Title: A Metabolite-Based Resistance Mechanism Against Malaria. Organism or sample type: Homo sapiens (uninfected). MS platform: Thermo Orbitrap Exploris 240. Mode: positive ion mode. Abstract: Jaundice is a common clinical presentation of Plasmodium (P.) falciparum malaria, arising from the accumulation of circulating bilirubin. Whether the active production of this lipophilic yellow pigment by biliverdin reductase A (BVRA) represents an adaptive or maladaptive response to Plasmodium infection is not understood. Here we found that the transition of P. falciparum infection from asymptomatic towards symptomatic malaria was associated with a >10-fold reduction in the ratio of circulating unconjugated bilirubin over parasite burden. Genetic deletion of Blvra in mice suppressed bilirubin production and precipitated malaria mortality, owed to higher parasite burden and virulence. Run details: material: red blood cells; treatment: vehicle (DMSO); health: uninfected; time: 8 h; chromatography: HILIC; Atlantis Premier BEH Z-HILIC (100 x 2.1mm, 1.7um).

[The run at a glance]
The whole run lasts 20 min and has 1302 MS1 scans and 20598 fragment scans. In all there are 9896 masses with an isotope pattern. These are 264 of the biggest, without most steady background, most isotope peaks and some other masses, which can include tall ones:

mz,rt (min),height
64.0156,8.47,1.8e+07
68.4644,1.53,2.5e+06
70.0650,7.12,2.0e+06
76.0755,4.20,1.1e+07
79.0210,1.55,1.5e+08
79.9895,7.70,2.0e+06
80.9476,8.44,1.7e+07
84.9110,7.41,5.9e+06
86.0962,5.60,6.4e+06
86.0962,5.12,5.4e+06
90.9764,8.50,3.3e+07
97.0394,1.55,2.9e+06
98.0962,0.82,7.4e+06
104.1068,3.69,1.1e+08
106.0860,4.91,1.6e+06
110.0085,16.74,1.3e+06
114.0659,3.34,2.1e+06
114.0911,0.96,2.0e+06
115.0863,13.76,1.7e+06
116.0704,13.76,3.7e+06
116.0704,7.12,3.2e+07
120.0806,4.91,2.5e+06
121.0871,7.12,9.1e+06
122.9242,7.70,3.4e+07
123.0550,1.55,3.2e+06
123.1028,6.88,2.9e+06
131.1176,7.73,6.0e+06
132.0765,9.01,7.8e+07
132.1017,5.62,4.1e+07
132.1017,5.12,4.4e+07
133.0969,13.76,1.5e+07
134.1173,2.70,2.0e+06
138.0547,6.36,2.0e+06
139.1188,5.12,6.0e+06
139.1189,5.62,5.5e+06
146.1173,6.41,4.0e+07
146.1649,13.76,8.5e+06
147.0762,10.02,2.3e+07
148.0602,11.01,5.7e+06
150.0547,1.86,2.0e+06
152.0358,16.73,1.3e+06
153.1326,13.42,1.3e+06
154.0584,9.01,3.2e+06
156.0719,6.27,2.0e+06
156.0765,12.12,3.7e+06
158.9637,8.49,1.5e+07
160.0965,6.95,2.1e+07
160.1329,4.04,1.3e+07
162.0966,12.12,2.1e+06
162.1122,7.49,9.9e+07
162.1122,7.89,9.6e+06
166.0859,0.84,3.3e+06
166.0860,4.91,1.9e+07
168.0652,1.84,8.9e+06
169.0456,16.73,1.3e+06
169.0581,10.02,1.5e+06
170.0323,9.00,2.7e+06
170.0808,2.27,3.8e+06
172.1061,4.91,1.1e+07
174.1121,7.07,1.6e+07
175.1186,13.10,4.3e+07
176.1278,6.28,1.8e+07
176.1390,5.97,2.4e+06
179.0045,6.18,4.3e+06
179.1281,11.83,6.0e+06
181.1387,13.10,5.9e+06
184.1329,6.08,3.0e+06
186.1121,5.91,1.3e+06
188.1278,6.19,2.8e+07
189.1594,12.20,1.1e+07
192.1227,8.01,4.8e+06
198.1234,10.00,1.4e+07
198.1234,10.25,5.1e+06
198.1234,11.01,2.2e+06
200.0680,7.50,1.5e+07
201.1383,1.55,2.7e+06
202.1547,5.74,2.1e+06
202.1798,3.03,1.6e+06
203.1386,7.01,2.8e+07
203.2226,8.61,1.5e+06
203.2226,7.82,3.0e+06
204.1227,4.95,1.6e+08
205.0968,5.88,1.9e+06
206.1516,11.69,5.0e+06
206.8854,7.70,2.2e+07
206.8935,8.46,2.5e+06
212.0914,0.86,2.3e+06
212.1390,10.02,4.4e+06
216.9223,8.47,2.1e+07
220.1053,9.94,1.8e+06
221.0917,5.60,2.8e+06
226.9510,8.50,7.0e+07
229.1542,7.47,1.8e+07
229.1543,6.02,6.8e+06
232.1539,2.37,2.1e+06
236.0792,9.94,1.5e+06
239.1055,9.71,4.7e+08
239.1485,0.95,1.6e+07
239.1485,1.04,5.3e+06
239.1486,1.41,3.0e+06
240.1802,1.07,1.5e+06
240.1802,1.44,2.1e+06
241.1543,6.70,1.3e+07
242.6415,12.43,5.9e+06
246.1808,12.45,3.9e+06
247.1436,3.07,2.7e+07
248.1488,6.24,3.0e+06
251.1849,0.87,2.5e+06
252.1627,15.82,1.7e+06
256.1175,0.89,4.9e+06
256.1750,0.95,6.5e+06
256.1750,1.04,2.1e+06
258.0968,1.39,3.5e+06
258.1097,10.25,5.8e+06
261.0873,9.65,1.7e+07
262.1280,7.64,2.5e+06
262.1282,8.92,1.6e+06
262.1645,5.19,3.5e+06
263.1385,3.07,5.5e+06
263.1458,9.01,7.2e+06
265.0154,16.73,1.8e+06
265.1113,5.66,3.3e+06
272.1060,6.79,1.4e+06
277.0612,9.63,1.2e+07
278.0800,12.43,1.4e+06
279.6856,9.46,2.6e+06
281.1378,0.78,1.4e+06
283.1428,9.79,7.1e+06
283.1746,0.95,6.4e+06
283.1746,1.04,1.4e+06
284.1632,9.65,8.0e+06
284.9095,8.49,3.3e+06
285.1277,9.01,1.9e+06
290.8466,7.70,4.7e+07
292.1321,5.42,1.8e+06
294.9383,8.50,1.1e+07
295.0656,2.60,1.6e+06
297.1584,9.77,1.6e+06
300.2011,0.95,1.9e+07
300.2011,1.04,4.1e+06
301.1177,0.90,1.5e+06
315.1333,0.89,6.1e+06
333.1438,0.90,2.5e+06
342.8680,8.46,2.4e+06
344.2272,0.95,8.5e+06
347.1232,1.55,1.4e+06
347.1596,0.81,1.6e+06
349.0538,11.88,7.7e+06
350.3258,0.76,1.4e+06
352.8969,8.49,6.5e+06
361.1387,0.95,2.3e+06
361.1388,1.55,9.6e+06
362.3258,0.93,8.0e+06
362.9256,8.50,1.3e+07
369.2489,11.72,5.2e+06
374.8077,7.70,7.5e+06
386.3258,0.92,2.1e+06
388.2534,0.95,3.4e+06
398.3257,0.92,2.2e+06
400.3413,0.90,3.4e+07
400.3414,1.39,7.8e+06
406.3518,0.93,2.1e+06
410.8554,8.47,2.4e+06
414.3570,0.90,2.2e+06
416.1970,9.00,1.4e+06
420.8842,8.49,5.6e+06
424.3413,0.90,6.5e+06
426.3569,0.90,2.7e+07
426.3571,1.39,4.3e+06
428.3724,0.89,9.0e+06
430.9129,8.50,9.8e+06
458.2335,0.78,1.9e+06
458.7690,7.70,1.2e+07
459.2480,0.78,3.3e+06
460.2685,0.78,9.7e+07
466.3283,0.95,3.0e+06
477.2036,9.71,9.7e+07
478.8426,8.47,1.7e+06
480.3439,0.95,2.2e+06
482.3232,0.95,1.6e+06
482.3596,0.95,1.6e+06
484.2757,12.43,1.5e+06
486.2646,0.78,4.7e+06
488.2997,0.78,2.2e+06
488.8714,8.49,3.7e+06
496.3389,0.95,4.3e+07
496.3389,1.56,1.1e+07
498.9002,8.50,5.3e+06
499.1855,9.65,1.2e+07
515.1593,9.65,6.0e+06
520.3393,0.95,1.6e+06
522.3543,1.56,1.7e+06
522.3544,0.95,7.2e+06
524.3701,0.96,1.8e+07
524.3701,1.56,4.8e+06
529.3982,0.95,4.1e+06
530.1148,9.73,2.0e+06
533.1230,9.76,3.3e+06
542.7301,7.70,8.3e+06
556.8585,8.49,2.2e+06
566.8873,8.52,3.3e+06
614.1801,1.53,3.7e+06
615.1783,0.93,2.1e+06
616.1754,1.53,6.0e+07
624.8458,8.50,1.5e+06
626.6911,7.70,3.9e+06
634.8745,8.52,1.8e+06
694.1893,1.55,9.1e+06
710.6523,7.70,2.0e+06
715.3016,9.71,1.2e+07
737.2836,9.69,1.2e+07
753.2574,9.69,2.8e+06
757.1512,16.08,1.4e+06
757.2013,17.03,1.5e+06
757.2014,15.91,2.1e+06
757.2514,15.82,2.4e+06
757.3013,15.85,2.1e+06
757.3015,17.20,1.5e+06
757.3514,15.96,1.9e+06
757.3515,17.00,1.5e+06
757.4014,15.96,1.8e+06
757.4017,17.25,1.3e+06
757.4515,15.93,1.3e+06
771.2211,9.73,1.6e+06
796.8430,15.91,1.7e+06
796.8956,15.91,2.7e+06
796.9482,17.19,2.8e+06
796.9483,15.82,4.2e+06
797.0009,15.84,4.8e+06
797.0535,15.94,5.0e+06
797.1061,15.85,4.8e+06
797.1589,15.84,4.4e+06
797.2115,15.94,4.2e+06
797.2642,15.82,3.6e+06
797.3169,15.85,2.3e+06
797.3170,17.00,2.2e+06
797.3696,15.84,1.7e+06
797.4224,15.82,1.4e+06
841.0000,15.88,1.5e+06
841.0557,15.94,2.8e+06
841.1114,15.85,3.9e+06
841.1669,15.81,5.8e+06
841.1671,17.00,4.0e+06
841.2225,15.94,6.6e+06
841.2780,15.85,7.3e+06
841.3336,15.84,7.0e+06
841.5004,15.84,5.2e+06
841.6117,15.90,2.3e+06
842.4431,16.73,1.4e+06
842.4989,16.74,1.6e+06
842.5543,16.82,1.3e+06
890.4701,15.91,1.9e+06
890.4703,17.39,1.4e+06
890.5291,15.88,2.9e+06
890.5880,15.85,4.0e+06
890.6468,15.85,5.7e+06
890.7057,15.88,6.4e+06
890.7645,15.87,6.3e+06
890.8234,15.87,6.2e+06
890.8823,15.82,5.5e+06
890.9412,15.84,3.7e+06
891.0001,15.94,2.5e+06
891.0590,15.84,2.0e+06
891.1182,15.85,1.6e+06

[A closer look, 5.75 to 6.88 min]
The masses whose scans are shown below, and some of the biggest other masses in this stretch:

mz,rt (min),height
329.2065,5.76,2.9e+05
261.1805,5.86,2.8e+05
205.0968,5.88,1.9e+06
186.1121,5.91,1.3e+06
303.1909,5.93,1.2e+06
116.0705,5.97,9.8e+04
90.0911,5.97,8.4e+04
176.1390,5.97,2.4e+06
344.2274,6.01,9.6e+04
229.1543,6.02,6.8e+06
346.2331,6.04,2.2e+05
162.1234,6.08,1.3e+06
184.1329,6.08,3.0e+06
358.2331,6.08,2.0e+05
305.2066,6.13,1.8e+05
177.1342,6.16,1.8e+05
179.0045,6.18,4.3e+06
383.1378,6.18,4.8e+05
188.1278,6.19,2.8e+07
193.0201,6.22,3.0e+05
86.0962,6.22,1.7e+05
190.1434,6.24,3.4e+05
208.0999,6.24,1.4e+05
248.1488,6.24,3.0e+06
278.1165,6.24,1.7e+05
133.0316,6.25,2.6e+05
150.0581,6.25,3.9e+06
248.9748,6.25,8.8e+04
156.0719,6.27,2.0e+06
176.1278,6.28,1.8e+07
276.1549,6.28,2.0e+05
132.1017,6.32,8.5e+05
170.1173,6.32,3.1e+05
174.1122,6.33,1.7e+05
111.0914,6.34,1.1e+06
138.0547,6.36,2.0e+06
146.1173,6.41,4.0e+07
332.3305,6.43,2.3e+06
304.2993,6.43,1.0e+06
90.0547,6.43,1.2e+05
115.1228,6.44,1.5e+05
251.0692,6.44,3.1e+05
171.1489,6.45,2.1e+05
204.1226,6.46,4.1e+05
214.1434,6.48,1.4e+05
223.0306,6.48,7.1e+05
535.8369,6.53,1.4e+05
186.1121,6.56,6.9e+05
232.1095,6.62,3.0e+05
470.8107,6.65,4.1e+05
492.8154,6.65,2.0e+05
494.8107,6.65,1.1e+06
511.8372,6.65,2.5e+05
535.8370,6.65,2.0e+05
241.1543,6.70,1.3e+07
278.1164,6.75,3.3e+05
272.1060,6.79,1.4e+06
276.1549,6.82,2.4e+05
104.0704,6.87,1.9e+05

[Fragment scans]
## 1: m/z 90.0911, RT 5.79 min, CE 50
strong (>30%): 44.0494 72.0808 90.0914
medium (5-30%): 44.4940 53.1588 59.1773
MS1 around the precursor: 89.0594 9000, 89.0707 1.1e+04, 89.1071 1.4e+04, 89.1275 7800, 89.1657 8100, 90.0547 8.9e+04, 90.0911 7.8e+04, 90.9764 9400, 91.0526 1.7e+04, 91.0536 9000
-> C4H12NO+; most likely C4H11NO as [M+H]+. No structure assigned. Class: Organonitrogen compounds. The spectrum may be mixed.
Ranked candidates for C4H11NO [M+H]+: 27% 2-(ethylamino)ethanol, CCNCCO; 25% Dimethylethanolamine, CN(C)CCO; 5% 3-(methylamino)propan-1-ol, CNCCCO; 43% other
Annotated peaks: 44.0494 = C2H6N+; 72.0808 = C4H10N+; 90.0914 = precursor

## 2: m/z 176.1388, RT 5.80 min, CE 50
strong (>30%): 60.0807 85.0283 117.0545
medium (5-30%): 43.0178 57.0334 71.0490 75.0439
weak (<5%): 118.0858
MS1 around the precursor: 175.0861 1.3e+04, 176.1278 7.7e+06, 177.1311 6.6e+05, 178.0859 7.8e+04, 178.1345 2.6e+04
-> Best ion formula, uncertain: C7H18N3O2+. The spectrum may be mixed.
Ranked candidates for C7H18N3O2 [M]+: 14% C[N+](C)(C)CC(O)CC(=O)NN (in silico); 86% other
Annotated peaks: 43.0178 = C2H3O+; 57.0334 = C3H5O+; 60.0807 = C3H10N+; 71.0490 = C4H7O+; 75.0439 = C3H7O2+; 85.0283 = C4H5O2+

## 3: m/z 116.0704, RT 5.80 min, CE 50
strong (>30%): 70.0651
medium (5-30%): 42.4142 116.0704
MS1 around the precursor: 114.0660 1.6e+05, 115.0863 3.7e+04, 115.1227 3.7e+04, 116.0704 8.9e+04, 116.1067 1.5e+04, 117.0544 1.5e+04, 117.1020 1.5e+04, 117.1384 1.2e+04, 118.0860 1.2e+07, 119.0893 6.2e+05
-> Likely Proline, O=C(O)C1CCCN1 (C5H9NO2, [M+H]+). Class: Carboxylic acids and derivatives. A better scan would help confirm this.
Ranked candidates for C5H9NO2 [M+H]+: 84% Proline, O=C(O)C1CCCN1; 16% other
Annotated peaks: 70.0651 = C4H8N+ pyrrolinium (proline/pyrrolidine immonium); 116.0704 = precursor

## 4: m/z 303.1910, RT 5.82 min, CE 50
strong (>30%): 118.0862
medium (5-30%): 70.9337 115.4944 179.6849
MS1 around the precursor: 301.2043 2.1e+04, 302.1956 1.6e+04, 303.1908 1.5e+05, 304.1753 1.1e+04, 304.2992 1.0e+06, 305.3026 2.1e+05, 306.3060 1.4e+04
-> The ion is C14H27N2O5+. A better scan would help confirm this.
Annotated peaks: 118.0862 = C5H12NO2+

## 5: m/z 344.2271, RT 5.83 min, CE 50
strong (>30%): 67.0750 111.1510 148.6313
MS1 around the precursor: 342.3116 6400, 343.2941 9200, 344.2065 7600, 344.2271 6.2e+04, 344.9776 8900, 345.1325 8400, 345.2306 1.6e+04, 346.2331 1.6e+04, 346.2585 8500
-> Best ion formula, uncertain: C14H34NO8+. A better scan would help confirm this. Some main peaks are unassigned, so the spectrum may be mixed.

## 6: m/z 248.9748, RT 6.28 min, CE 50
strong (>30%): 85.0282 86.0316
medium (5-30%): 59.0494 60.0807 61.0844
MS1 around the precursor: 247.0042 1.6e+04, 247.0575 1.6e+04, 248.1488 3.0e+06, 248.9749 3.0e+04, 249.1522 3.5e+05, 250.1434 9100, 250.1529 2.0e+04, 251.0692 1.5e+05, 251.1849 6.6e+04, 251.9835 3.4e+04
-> No formula scored well. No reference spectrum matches. The spectrum may be mixed.

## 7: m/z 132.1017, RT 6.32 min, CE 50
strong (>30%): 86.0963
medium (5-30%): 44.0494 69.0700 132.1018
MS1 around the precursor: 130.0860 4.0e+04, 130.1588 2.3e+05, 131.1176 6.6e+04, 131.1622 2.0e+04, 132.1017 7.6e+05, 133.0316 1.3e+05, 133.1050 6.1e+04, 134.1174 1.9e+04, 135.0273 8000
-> The ion is C6H14NO2+. Class: Carboxylic acids and derivatives.
Annotated peaks: 44.0494 = C2H6N+; 69.0700 = C5H9+; 86.0963 = C5H12N+; 132.1018 = precursor

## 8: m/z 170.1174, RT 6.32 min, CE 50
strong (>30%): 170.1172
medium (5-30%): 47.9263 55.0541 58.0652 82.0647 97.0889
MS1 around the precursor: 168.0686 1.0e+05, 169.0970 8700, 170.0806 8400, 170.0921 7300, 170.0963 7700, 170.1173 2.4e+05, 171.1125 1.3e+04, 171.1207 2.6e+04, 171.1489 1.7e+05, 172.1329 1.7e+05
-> The ion is C9H16NO2+.
Annotated peaks: 55.0541 = C4H7+; 58.0652 = C3H8N+; 82.0647 = C5H8N+; 170.1172 = precursor

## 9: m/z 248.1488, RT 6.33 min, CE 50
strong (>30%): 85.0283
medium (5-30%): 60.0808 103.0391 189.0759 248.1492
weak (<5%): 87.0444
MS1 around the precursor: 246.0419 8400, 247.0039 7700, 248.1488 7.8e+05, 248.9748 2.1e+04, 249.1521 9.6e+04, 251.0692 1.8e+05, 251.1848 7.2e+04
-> Level 3: CAR 4:0;O | C11H21NO5 | [M+H]+. Only the carbons, unsaturation and extra oxygens of the chain are known.
Annotated peaks: 60.0808 = C3H10N+; 85.0283 = C4H5O2+; 87.0444 = C4H7O2+; 103.0391 = C4H7O3+; 189.0759 = C8H13O5+; 248.1492 = precursor

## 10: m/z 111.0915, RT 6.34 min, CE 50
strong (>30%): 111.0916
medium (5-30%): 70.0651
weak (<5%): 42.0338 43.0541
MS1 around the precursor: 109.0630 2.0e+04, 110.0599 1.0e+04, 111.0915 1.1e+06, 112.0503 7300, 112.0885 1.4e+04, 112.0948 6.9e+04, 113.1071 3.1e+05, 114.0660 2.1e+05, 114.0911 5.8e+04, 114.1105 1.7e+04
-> The ion is C6H11N2+.
Annotated peaks: 42.0338 = C2H4N+; 43.0541 = C3H7+; 70.0651 = C4H8N+; 111.0916 = precursor

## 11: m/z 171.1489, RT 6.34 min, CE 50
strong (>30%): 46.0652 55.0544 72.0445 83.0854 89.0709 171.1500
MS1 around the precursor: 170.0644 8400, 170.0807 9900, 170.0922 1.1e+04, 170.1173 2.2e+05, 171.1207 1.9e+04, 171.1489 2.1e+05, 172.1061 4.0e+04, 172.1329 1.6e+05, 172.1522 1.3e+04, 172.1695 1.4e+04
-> [M+H]+ of C9H18N2O: 3-Cyclohexyl-1,1-dimethylurea, CN(C)C(=O)NC1CCCCC1. Class: Organic carbonic acids and derivatives.
Ranked candidates for C9H18N2O [M+H]+: 92% 3-Cyclohexyl-1,1-dimethylurea, CN(C)C(=O)NC1CCCCC1; 8% other
Annotated peaks: 46.0652 = C2H8N+; 55.0544 = C4H7+; 72.0445 = C3H6NO+; 83.0854 = C6H11+ (piece *C1CCCCC1); 89.0709 = C3H9N2O+; 171.1500 = precursor

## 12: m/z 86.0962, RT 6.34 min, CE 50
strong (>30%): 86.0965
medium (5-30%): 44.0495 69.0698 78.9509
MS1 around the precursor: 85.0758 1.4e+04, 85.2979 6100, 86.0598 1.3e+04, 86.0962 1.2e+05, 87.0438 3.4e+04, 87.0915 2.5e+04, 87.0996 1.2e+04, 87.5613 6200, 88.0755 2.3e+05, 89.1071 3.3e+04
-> The ion is C5H12N+. Possibly formed in the source.
Annotated peaks: 44.0495 = C2H6N+; 69.0698 = C5H9+; 86.0965 = precursor

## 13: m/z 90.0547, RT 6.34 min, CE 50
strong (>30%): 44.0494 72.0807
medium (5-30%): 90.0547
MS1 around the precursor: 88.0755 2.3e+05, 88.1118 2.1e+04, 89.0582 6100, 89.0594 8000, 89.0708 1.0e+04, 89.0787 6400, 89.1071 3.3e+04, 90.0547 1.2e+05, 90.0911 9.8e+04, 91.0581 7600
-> C3H8NO2+; most likely C3H7NO2 as [M+H]+. No structure assigned. Class: Carboxylic acids and derivatives.
Ranked candidates for C3H7NO2 [M+H]+: 49% Alanine, CC(N)C(=O)O; 13% Sarcosine, CNCC(=O)O; 38% other
Annotated peaks: 44.0494 = C2H6N+; 90.0547 = precursor

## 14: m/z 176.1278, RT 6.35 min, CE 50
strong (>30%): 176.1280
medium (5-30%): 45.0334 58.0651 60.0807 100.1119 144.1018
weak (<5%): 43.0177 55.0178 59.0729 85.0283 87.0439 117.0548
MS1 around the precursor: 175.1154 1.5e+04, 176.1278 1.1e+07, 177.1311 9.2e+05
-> The ion is C8H18NO3+.
Annotated peaks: 45.0334 = C2H5O+; 55.0178 = C3H3O+; 58.0651 = C3H8N+; 60.0807 = C3H10N+; 85.0283 = C4H5O2+; 87.0439 = C4H7O2+; 100.1119 = C6H14N+; 117.0548 = C5H9O3+; 144.1018 = C7H14NO2+; 176.1280 = precursor

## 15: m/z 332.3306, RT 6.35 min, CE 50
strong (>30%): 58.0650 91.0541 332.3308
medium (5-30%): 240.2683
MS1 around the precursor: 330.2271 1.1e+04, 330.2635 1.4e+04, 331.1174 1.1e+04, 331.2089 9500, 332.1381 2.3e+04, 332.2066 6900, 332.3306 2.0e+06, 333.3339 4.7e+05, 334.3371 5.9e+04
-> Benzyl-dimethyl-tetradecylammonium, CCCCCCCCCCCCCC[N+](C)(C)Cc1ccccc1 or a close isomer (C23H42N, [M]+).
Annotated peaks: 58.0650 = C3H8N+; 91.0541 = C7H7+; 240.2683 = C16H34N+; 332.3308 = precursor

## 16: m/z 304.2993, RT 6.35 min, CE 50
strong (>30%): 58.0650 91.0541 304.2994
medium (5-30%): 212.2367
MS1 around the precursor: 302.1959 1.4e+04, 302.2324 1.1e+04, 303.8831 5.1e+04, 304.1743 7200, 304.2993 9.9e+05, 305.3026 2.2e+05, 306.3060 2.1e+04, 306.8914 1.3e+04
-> The ion is C21H38N+. Class: Benzene and substituted derivatives.
Annotated peaks: 58.0650 = C3H8N+; 91.0541 = C7H7+; 212.2367 = C14H30N+; 304.2994 = precursor

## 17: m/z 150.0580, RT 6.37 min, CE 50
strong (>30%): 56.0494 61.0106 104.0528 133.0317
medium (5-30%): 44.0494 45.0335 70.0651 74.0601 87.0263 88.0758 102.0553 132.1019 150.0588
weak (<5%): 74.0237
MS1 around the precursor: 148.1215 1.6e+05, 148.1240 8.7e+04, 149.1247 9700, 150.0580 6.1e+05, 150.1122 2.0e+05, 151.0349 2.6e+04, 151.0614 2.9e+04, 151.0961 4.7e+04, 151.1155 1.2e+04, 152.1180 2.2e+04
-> Level 2: Methionine | C5H11NO2S | [M+H]+ | CSCCC(N)C(=O)O. Compound class: Organic acids and derivatives / Carboxylic acids and derivatives.
Annotated peaks: 44.0494 = C2H6N+; 56.0494 = C3H6N+; 61.0106 = C2H5S+; 70.0651 = C4H8N+; 87.0263 = C4H7S+; 102.0553 = C4H8NO2+; 104.0528 = C4H10NS+; 133.0317 = C5H9O2S+; 150.0588 = precursor

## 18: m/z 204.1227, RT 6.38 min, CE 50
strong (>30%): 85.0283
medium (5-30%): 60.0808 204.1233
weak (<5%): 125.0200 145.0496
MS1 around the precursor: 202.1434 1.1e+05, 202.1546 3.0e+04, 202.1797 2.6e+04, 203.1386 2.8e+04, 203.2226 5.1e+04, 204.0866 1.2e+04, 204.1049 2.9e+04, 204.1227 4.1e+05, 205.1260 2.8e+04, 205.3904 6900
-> The ion is C9H18NO4+. Class: Carboxylic acids and derivatives.
Annotated peaks: 60.0808 = C3H10N+; 85.0283 = C4H5O2+; 204.1233 = precursor

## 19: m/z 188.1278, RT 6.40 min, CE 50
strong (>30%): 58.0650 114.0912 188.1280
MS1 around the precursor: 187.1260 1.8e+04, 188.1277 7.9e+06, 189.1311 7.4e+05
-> The ion is C9H18NO3+.
Annotated peaks: 58.0650 = C3H8N+; 114.0912 = C6H12NO+; 188.1280 = precursor

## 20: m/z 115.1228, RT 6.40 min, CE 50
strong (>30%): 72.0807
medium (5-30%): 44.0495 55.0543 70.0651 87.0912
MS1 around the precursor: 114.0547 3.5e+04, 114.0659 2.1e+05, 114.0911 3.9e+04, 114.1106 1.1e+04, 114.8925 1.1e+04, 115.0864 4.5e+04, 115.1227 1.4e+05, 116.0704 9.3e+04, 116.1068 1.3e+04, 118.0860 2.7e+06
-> C6H15N2+; most likely C6H14N2 as [M+H]+. No structure assigned.
Ranked candidates for C6H14N2 [M+H]+: 5% 2,4,5-trimethylimidazolidine, CC1NC(C)C(C)N1; 4% 2-methyl-1,3-diazepane, CC1NCCCCN1; 4% N'-ethenylbutane-1,4-diamine, C=CNCCCCN; 3% 2-(aziridin-1-yl)-2-methylpropan-1-amine, CC(C)(CN)N1CC1; 84% other
Annotated peaks: 44.0495 = C2H6N+; 55.0543 = C4H7+; 70.0651 = C4H8N+; 72.0807 = C4H10N+; 87.0912 = C4H11N2+

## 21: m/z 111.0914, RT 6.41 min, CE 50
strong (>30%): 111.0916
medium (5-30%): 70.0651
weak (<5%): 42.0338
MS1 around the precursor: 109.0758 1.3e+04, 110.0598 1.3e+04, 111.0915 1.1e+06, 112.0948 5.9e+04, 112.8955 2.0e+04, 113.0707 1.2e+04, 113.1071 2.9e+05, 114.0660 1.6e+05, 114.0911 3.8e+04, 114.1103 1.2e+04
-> The ion is C6H11N2+.
Annotated peaks: 42.0338 = C2H4N+; 70.0651 = C4H8N+; 111.0916 = precursor

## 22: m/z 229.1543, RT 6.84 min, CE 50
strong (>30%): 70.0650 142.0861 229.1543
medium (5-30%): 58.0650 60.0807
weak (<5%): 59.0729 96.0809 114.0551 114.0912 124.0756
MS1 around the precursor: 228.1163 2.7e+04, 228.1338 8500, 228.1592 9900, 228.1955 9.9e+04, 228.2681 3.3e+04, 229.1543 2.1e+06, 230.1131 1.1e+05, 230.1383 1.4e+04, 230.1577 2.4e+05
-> Likely Tmap, CC(C(=O)N1CCCC1C(=O)[O-])[N+](C)(C)C (C11H21N2O3, [M]+).
Ranked candidates for C11H20N2O3 [M]+: 70% Tmap, CC(C(=O)N1CCCC1C(=O)[O-])[N+](C)(C)C; 30% other
Annotated peaks: 58.0650 = C3H8N+; 60.0807 = C3H10N+ protonated trimethylamine; 70.0650 = C4H8N+ pyrrolinium (proline/pyrrolidine immonium); 114.0551 = C5H8NO2+; 124.0756 = C7H10NO+; 142.0861 = C7H12NO2+; 229.1543 = precursor

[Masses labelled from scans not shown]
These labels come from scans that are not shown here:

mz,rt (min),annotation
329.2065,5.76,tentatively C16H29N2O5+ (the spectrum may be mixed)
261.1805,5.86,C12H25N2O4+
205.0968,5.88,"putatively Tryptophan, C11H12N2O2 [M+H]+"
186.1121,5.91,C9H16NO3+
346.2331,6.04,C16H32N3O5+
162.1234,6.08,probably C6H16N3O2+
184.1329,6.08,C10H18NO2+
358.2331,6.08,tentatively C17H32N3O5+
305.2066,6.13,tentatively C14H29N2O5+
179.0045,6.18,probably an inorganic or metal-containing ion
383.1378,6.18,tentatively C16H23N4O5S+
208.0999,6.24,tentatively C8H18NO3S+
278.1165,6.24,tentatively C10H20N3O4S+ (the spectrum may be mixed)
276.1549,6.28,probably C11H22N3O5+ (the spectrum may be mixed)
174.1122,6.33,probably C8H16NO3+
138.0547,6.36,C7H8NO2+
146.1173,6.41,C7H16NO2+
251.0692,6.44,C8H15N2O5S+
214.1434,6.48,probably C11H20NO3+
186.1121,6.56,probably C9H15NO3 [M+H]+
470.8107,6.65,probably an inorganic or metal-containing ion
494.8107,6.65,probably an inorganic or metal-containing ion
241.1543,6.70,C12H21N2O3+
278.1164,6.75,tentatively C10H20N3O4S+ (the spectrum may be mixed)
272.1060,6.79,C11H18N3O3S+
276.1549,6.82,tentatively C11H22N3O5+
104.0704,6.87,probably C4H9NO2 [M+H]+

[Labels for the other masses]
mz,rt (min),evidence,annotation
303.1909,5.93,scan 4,probably C14H27N2O5+
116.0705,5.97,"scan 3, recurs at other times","likely Proline, C5H9NO2 [M+H]+ (perhaps background, or a peak's tail)"
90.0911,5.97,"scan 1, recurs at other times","probably C4H11NO [M+H]+ (the spectrum may be mixed) (perhaps background, or a peak's tail)"
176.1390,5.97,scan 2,tentatively C7H18N3O2+ (the spectrum may be mixed)
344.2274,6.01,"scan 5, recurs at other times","tentatively C14H34NO8+ (the spectrum may be mixed) (perhaps background, or a peak's tail)"
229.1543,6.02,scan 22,"likely Tmap, C11H21N2O3 [M]+"
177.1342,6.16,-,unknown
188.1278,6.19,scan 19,C9H18NO3+
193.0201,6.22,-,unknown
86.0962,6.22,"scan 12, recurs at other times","C5H12N+ (perhaps background, or a peak's tail)"
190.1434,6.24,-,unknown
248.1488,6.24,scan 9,"CAR 4:0;O, C11H21NO5 [M+H]+"
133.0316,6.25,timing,probably [M+H-NH3]+ of the molecule that gives 150.0581 (putatively Methionine)
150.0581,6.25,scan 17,"putatively Methionine, C5H11NO2S [M+H]+"
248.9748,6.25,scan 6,unknown
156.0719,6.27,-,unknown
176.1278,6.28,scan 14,C8H18NO3+
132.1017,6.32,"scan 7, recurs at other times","C6H14NO2+ (perhaps background, or a peak's tail)"
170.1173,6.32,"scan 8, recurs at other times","C9H16NO2+ (perhaps background, or a peak's tail)"
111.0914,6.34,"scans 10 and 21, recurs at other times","C6H11N2+ (perhaps background, or a peak's tail)"
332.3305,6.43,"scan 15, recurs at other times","Benzyl-dimethyl-tetradecylammonium or an isomer, C23H42N [M]+, usually a lab contaminant (perhaps background, or a peak's tail)"
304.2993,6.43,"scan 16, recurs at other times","C21H38N+ (perhaps background, or a peak's tail)"
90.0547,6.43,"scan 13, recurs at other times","probably C3H7NO2 [M+H]+ (perhaps background, or a peak's tail)"
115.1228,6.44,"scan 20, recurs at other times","probably C6H14N2 [M+H]+ (perhaps background, or a peak's tail)"
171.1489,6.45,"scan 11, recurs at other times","3-Cyclohexyl-1,1-dimethylurea, C9H18N2O [M+H]+ (perhaps background, or a peak's tail)"
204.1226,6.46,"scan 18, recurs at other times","C9H18NO4+ (perhaps background, or a peak's tail)"
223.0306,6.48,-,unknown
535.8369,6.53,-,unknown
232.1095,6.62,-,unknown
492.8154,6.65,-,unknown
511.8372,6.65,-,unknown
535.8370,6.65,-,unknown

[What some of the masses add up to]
- At 6.25 min, 2 masses probably come from one molecule, putatively Methionine (C5H11NO2S): 150.0581 [M+H]+ and 133.0316 [M+H-NH3]+.